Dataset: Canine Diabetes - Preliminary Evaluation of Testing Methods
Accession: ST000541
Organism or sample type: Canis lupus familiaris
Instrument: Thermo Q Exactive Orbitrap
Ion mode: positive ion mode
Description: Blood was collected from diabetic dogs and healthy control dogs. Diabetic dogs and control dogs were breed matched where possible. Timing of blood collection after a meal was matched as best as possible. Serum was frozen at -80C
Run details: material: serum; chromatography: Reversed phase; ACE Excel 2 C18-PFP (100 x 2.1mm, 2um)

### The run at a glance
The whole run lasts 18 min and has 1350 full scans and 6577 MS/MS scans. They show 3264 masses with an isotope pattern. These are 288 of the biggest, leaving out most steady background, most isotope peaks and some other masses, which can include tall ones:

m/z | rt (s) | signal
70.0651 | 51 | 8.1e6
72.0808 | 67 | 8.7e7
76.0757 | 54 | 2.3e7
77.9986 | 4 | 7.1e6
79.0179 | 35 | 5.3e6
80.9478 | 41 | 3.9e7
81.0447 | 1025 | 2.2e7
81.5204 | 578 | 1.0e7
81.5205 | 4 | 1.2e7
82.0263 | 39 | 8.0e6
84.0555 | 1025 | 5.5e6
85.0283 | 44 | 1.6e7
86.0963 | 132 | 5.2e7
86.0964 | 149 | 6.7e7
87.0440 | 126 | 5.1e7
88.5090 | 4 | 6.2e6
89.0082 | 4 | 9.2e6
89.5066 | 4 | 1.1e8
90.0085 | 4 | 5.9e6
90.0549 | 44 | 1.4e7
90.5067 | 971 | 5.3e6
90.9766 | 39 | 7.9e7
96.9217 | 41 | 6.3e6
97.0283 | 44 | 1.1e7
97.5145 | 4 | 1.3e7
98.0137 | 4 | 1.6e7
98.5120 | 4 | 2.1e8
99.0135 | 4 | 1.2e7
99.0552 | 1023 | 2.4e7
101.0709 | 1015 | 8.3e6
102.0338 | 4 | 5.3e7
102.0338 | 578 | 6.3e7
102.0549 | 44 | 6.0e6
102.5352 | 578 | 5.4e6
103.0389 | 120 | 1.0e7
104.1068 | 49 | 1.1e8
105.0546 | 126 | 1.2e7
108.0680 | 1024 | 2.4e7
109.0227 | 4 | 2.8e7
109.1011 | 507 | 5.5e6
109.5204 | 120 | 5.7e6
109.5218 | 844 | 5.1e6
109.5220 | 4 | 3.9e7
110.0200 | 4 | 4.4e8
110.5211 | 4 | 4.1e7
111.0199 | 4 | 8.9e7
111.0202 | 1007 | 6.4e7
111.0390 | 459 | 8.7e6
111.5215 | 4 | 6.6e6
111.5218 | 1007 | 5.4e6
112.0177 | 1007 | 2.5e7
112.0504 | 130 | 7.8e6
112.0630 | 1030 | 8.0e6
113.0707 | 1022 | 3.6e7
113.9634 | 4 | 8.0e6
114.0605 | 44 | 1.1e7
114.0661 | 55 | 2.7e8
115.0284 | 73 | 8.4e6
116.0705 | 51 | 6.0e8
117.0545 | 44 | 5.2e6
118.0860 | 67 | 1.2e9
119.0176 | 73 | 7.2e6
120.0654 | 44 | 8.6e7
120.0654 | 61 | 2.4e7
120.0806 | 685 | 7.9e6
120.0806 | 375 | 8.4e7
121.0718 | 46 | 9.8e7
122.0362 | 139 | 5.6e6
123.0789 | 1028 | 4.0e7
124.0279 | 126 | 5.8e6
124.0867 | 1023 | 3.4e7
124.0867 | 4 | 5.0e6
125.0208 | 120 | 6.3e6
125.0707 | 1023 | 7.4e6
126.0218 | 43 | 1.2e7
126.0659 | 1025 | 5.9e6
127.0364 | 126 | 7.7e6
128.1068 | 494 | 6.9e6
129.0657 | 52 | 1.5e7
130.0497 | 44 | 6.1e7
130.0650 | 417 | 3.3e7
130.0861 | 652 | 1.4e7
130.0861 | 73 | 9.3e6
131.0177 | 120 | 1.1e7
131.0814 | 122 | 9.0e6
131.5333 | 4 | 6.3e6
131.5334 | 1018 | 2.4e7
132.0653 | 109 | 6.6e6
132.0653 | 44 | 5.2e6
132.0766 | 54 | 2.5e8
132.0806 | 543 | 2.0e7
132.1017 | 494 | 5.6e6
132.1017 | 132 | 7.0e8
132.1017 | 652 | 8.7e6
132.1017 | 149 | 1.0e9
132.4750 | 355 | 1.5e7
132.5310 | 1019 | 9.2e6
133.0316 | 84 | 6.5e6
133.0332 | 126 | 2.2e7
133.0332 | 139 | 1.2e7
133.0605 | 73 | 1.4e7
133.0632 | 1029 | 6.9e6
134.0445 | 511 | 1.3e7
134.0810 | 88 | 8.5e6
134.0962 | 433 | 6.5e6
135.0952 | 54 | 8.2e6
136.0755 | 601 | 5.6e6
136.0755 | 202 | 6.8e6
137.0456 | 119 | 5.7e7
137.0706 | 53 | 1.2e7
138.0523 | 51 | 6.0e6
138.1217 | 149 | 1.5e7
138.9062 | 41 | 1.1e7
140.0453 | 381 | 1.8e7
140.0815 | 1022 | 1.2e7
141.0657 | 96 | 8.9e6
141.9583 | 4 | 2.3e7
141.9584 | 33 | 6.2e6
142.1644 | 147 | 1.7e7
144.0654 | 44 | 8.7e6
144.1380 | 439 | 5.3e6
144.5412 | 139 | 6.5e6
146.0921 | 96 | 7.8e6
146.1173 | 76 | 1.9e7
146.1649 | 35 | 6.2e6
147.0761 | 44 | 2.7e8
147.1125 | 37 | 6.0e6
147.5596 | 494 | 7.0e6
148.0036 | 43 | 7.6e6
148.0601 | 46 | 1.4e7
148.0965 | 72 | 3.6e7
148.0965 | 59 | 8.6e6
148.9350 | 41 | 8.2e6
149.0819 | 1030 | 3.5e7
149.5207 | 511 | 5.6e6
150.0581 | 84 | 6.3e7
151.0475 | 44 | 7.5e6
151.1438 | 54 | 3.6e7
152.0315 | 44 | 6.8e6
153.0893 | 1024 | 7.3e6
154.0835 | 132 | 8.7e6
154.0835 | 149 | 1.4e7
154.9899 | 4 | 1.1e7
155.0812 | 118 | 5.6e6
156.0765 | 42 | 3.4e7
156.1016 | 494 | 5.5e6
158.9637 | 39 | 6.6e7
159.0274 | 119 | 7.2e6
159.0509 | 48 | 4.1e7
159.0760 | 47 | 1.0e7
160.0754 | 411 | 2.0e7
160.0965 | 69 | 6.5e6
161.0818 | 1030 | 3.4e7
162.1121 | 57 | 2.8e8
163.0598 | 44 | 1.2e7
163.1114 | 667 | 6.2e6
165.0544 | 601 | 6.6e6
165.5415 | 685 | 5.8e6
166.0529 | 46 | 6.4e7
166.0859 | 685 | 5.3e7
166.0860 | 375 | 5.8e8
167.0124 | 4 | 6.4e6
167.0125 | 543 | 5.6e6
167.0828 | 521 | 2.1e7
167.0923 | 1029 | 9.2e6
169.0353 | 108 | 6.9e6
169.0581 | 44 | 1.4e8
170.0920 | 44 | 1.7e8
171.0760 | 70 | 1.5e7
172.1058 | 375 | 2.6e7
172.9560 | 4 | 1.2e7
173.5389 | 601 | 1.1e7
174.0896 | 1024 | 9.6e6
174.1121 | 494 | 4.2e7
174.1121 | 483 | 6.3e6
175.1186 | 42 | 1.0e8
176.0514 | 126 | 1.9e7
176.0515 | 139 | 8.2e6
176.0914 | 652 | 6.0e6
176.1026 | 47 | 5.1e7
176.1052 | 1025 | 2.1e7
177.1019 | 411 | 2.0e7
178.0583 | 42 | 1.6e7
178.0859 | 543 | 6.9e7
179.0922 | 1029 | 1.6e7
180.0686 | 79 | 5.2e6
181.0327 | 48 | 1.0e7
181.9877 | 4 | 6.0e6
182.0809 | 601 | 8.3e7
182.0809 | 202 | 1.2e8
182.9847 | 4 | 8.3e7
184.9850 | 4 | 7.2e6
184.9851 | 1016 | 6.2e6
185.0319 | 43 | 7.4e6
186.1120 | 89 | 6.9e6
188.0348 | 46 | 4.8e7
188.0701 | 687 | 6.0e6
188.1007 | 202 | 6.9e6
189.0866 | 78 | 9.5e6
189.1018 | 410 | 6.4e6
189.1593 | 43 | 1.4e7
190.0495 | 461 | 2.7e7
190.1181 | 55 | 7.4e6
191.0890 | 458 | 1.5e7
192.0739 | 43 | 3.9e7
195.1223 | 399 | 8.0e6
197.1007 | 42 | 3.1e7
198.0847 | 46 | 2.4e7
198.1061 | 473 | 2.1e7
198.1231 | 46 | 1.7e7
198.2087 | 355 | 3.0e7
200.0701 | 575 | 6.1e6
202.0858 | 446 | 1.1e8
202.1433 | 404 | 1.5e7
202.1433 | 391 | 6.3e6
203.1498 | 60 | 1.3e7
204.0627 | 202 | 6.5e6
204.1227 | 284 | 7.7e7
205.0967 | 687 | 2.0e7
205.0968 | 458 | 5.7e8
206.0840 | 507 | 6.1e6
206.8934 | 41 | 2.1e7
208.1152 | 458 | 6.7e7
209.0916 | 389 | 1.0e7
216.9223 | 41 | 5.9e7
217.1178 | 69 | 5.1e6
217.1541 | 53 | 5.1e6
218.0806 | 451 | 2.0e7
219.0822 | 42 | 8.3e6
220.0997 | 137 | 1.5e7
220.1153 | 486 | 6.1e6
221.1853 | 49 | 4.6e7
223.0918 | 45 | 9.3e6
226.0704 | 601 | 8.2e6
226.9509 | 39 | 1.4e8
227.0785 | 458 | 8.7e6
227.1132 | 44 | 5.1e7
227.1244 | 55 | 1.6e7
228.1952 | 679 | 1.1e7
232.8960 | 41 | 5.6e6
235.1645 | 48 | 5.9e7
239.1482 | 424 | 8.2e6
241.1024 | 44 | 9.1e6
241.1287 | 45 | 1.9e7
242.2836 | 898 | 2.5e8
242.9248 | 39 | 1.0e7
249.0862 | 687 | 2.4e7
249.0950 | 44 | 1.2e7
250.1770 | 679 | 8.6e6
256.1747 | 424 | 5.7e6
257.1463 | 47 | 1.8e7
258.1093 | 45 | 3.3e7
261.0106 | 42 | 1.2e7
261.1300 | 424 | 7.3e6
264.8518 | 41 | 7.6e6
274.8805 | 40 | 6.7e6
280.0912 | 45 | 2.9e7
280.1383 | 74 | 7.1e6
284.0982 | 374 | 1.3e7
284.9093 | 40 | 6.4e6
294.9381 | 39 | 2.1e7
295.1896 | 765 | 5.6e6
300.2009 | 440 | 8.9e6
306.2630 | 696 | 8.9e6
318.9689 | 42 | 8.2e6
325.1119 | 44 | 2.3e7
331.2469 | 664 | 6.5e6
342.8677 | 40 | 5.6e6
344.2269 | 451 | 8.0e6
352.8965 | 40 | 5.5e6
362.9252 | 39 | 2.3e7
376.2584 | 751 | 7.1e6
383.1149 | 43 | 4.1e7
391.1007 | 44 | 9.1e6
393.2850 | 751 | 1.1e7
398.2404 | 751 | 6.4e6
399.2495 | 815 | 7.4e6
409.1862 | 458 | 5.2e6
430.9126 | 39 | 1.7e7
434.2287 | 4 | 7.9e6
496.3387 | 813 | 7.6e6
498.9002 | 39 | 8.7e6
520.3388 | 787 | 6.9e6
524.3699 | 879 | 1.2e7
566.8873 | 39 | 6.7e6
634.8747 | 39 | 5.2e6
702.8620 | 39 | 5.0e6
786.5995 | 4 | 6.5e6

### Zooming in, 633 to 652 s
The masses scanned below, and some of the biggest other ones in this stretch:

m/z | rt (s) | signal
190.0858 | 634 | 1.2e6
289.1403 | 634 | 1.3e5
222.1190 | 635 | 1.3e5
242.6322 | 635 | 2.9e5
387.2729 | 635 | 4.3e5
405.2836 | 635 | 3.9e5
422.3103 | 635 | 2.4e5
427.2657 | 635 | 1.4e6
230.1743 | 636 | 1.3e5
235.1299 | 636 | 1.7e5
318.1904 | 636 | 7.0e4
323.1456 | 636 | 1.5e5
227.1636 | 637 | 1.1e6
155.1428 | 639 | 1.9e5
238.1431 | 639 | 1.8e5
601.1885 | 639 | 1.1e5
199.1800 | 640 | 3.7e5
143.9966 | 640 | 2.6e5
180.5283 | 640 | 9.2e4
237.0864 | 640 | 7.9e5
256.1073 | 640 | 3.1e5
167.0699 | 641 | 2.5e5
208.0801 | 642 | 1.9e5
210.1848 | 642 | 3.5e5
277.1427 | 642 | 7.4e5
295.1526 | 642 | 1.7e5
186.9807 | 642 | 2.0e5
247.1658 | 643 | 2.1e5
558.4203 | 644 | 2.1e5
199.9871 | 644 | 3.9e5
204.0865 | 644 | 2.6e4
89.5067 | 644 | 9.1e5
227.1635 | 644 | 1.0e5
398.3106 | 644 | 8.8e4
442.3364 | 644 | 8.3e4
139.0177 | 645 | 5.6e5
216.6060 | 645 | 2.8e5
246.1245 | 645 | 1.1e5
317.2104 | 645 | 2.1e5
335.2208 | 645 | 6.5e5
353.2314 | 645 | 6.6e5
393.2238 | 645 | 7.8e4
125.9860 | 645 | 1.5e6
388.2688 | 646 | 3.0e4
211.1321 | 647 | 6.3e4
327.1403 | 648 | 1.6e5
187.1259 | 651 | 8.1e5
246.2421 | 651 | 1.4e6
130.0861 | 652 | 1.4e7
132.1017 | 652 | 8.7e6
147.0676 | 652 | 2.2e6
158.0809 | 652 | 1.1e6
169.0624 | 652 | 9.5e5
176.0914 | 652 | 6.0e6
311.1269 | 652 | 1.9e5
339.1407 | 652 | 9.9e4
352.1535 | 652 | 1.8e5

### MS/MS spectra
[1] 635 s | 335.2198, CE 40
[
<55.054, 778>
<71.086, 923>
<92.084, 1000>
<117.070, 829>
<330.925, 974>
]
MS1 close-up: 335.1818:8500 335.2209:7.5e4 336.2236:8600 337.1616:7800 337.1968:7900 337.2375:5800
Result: Ion formula probably C20H31O4+. This scan alone may not settle the call. Estimated probability 0.87.
Annotated peaks: 117.070 = C9H9+ | 71.086 = C5H11+ | 55.054 = C4H7+

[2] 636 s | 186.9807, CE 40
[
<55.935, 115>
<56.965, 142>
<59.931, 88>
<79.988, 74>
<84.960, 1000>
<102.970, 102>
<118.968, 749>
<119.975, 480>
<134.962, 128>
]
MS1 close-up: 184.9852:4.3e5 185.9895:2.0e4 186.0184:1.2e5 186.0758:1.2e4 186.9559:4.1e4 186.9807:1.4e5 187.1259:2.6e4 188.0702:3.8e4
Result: Reads as inorganic or metal-containing ion. This scan alone may not settle the call. Estimated probability 0.78.

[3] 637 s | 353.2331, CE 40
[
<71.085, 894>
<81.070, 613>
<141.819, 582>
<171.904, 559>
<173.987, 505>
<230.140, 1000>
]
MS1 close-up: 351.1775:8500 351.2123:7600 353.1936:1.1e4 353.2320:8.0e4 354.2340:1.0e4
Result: Ion formula C20H33O5+; adduct and structure open. This scan alone may not settle the call. Some main peaks are unassigned, so the spectrum may be mixed.

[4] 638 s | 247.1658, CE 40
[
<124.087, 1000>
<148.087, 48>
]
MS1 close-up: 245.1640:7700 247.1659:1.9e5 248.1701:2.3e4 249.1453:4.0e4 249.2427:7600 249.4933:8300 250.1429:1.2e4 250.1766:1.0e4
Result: Ion formula C12H19N6+; adduct and structure open. This scan alone may not settle the call. Estimated probability 0.96.
Annotated peaks: 148.087 = C8H10N3+ loss of C4H9N3 | 124.087 = C6H10N3+

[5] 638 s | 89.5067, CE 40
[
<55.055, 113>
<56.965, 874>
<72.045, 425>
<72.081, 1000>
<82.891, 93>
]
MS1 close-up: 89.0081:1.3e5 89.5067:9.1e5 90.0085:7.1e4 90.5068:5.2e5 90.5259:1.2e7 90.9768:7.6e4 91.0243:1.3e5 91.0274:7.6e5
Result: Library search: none. No formula scored well.

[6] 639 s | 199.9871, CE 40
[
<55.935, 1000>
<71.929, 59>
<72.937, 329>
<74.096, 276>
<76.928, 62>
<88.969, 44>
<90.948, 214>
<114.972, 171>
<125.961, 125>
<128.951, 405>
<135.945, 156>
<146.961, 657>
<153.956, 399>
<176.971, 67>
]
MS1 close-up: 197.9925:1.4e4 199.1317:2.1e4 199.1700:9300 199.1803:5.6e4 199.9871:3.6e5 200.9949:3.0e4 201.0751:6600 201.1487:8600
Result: Reads as inorganic or metal-containing ion. Estimated probability 0.80.

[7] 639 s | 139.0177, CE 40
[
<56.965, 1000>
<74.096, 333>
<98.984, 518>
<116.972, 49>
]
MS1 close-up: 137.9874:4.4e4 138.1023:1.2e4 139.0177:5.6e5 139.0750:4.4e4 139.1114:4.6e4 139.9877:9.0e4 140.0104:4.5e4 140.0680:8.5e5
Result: Reads as inorganic or metal-containing ion. Estimated probability 0.80.

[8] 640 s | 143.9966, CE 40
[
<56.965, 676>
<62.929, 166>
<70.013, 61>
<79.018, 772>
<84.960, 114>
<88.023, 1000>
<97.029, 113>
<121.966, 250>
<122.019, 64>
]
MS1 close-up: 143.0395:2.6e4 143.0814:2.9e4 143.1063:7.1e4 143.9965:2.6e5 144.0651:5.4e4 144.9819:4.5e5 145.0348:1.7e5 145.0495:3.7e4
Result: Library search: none. No formula scored well.

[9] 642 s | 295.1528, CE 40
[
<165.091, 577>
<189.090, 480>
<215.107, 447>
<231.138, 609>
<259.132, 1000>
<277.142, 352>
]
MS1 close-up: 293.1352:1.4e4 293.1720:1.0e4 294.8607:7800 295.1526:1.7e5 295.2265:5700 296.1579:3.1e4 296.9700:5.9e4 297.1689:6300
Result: Likely formula C16H22O5 ([M+H]+, ion C16H23O5+). Estimated probability 0.73.
Chance of each structure for C16H22O5 [M+H]+: Tocopheronic acid, CC1=C(C)C(=O)C(CCC(C)(O)CCC(=O)O)=C(C)C1=O 48% | not listed 52%
Annotated peaks: 259.132 = C16H19O3+ loss of 2 H2O | 231.138 = C15H19O2+ loss of CH2O2 + H2O | 215.107 = C14H15O2+ | 189.090 = C12H13O2+ | 165.091 = C10H13O2+

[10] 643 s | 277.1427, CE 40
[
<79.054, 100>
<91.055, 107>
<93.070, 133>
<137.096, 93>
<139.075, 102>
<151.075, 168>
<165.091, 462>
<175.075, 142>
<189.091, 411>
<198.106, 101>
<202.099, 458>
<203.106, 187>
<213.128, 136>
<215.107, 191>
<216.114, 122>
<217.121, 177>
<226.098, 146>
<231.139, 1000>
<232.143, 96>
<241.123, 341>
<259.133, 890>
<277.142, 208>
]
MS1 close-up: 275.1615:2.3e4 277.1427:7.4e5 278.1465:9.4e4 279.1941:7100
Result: Appears at about the same time as scan 9, and the two masses fit one molecule, C16H22O5, as [M+H]+ there and [M+H-H2O]+ here. The ion is then C16H21O4+.
Chance of each structure: CC1=C(C)C(=O)C(CCC2(C)CCC(=O)O2)=C(C)C1=O as [M+H]+ 21% | CC(=CCC1=C(C)C(=O)C(C)=C(C)C1=O)CCC(=O)O as [M+H]+ 16% | Tocopheronic acid, CC1=C(C)C(=O)C(CCC(C)(O)CCC(=O)O)=C(C)C1=O as [M+H-H2O]+ 7% | not listed 56%
Annotated peaks: 277.142 = C16H21O4+ (precursor) | 259.133 = C16H19O3+ loss of H2O | 241.123 = C16H17O2+ loss of 2 H2O | 226.098 = C15H14O2+• | 217.121 = C14H17O2+ loss of C2H4O2 | 216.114 = C14H16O2+• | 215.107 = C14H15O2+ loss of C2H6O2 | 213.128 = C15H17O+ loss of CH2O2 + H2O | 203.106 = C13H15O2+ loss of C3H6O2 | 202.099 = C13H14O2+• | 189.091 = C12H13O2+ loss of C4H8O2 | 175.075 = C11H11O2+ | 165.091 = C10H13O2+ | 151.075 = C9H11O2+ | 139.075 = C8H11O2+ | 137.096 = C9H13O+ | 93.070 = C7H9+ | 91.055 = C7H7+ | 79.054 = C6H7+

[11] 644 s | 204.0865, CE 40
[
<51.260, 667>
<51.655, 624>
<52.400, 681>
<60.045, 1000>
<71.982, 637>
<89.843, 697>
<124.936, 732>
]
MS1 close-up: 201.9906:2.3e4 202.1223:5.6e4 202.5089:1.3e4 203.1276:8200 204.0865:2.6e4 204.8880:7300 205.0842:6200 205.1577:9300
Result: Ion formula probably C8H14NO5+. Some main peaks are unassigned, so the spectrum may be mixed.

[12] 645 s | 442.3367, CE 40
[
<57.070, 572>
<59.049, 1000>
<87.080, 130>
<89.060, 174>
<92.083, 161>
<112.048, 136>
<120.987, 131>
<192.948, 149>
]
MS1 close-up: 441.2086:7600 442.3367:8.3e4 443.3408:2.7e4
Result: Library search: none. No formula scored well.

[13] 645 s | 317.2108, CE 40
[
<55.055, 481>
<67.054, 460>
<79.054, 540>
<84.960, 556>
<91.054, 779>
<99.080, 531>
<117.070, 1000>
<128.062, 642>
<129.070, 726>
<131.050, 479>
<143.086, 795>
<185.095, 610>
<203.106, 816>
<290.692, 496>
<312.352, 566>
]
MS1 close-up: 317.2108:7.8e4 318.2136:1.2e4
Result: Ion formula C20H29O3+; adduct and structure open. Estimated probability 0.97.
Chance of each structure for C20H28O3 [M+H]+: 15-deoxy-PGJ2, CCCCCC=CC=C1C(=O)C=CC1CC=CCCCC(=O)O 7% | CCCCCC=CCC1C=CC(=O)C1=CC1OC1CCCC=O 3% | not listed 90%
Annotated peaks: 203.106 = C13H15O2+ | 185.095 = C13H13O+ | 143.086 = C11H11+ | 131.050 = C9H7O+ | 129.070 = C10H9+ | 128.062 = C10H8+• | 117.070 = C9H9+ | 99.080 = C6H11O+ | 91.054 = C7H7+ | 79.054 = C6H7+ | 67.054 = C5H7+ | 55.055 = C4H7+

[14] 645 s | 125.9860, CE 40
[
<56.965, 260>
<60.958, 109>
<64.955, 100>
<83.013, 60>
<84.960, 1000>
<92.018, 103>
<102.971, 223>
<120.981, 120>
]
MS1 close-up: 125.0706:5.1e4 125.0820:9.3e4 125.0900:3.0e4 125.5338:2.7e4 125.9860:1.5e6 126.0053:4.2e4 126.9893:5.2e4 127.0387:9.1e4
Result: Reads as inorganic or metal-containing ion. Estimated probability 0.80.

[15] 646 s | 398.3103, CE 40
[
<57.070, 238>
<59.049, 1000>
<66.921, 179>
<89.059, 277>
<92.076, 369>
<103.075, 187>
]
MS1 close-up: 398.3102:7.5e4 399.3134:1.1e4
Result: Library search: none. No formula scored well.

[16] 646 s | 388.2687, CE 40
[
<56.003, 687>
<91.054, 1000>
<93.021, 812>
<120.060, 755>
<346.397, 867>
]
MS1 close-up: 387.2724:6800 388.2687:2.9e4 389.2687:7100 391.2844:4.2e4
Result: Ion formula probably C20H38NO6+. Some main peaks are unassigned, so the spectrum may be mixed.

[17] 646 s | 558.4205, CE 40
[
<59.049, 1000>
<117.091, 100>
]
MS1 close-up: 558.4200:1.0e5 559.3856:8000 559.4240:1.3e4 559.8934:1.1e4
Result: PPG (9), CC(O)COC(C)COC(C)COC(C)COC(C)COC(C)COC(C)COC(C)COC(C)CO; C27H56O10, [M+NH4]+. No standard was run. Estimated probability 0.97. Class: Organooxygen compounds.
Chance of each structure for C27H56O10 [M+NH4]+: PPG (9), CC(O)COC(C)COC(C)COC(C)COC(C)COC(C)COC(C)COC(C)COC(C)CO 97% | not listed 3%
Annotated peaks: 117.091 = C6H13O2+ | 59.049 = C3H7O+

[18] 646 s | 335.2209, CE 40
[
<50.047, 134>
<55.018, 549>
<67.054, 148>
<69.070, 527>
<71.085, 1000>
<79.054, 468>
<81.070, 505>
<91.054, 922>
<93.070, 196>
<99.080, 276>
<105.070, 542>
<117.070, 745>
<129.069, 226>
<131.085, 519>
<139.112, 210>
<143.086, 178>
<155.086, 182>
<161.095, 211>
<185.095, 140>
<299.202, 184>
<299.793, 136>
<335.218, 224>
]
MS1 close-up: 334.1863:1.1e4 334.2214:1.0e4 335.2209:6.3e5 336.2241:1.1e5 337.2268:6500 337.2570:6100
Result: Ion formula C20H31O4+; adduct and structure open. Estimated probability 1.00.
Annotated peaks: 335.218 = C20H31O4+ (precursor) | 161.095 = C11H13O+ | 155.086 = C12H11+ | 143.086 = C11H11+ | 139.112 = C9H15O+ | 131.085 = C10H11+ | 129.069 = C10H9+ | 117.070 = C9H9+ | 105.070 = C8H9+ | 99.080 = C6H11O+ | 93.070 = C7H9+ | 91.054 = C7H7+ | 81.070 = C6H9+ | 79.054 = C6H7+ | 71.085 = C5H11+ | 69.070 = C5H9+ | 67.054 = C5H7+ | 55.018 = C3H3O+

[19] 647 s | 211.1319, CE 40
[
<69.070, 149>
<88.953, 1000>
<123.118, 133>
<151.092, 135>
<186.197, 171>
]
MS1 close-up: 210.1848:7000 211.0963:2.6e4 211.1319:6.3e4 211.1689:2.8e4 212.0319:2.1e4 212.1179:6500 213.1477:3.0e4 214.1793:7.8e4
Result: Ion formula probably C12H19O3+. This scan alone may not settle the call. Some main peaks are unassigned, so the spectrum may be mixed.

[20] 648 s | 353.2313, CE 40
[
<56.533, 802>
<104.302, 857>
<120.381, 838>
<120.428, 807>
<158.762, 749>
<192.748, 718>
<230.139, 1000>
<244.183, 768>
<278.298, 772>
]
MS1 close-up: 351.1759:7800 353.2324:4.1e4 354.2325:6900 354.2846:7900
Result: Ion formula C20H33O5+; adduct and structure open. This scan alone may not settle the call. Some main peaks are unassigned, so the spectrum may be mixed.

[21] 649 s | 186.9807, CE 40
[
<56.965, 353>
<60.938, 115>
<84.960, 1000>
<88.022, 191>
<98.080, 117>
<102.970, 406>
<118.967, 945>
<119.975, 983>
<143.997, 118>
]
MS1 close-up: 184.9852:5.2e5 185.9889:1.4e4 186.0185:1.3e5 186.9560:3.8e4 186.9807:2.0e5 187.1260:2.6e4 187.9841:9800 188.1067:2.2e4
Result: Reads as inorganic or metal-containing ion. Estimated probability 0.80.

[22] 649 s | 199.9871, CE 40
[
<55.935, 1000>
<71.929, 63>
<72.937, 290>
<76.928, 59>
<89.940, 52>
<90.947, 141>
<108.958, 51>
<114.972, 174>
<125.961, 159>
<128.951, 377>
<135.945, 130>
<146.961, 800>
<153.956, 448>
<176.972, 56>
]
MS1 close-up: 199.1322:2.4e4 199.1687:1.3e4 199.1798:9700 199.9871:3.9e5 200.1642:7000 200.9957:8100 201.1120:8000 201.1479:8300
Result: Reads as inorganic or metal-containing ion. Estimated probability 0.80.

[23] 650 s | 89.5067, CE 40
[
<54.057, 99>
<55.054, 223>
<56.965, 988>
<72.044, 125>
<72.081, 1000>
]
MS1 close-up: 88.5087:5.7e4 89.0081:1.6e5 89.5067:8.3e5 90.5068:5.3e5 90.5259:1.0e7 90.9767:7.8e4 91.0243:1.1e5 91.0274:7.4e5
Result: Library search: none. No formula scored well.

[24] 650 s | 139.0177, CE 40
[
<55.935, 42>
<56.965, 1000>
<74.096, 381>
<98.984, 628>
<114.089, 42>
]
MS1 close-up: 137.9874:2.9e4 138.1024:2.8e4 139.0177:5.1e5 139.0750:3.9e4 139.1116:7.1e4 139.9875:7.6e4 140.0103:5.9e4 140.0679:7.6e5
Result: Reads as inorganic or metal-containing ion. Estimated probability 0.80.

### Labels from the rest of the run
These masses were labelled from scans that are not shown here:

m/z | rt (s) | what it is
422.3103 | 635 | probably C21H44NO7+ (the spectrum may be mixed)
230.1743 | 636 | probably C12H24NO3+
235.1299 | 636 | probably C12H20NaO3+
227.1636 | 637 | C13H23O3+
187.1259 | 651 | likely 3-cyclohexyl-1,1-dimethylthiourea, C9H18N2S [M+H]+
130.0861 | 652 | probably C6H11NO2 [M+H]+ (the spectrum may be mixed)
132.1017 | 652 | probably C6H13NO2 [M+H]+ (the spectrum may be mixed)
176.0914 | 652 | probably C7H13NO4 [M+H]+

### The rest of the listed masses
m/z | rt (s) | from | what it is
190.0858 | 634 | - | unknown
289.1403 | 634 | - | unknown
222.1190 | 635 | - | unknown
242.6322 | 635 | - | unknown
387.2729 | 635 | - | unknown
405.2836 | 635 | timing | probably [M+H]+ of the molecule that gives 422.3103 (C21H40O7)
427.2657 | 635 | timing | probably [M+Na]+ of the molecule that gives 422.3103 (C21H40O7)
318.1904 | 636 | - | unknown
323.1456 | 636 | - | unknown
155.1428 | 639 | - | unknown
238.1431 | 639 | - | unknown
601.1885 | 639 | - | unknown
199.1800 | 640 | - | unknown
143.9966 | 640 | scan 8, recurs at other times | unknown (perhaps background, or a peak's tail)
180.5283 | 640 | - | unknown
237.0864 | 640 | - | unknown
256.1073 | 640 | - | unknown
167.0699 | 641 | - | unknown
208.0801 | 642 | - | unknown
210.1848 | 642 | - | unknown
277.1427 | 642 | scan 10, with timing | probably [M+H-H2O]+ of the molecule that gives 295.1526 (C16H22O5)
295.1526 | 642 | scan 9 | probably C16H22O5 [M+H]+
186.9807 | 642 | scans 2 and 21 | probably an inorganic or metal-containing ion
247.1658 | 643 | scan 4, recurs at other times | probably C12H19N6+ (perhaps background, or a peak's tail)
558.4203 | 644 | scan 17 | PPG (9), C27H56O10 [M+NH4]+, usually a lab contaminant
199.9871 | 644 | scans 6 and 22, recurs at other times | probably an inorganic or metal-containing ion (perhaps background, or a peak's tail)
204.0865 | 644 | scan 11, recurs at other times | tentatively C8H14NO5+ (the spectrum may be mixed) (perhaps background, or a peak's tail)
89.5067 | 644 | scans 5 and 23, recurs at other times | unknown (perhaps background, or a peak's tail)
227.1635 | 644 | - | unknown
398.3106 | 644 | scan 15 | unknown
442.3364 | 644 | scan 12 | unknown
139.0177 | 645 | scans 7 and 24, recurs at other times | probably an inorganic or metal-containing ion (perhaps background, or a peak's tail)
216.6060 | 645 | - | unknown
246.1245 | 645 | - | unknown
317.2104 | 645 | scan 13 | C20H29O3+
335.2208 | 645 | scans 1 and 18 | tentatively C20H31O4+
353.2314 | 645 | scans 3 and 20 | probably C20H33O5+ (the spectrum may be mixed)
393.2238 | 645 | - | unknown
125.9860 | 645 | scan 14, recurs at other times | probably an inorganic or metal-containing ion (perhaps background, or a peak's tail)
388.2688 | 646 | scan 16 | tentatively C20H38NO6+ (the spectrum may be mixed)
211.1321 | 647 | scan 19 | tentatively C12H19O3+ (the spectrum may be mixed)
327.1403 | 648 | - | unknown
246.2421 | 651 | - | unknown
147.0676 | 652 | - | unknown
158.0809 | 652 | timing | probably [M+H-H2O]+ of the molecule that gives 176.0914 (C7H13NO4)
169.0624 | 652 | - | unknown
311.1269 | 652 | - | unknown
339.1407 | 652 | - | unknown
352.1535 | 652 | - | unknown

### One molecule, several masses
- At 635 s, 3 masses probably come from one molecule, C21H40O7: 422.3103 [M+NH4]+, 405.2836 [M+H]+ and 427.2657 [M+Na]+.
- At 642 s, 2 masses probably come from one molecule, C16H22O5: 295.1526 [M+H]+ and 277.1427 [M+H-H2O]+.
- At 652 s, 2 masses probably come from one molecule, C7H13NO4: 176.0914 [M+H]+ and 158.0809 [M+H-H2O]+.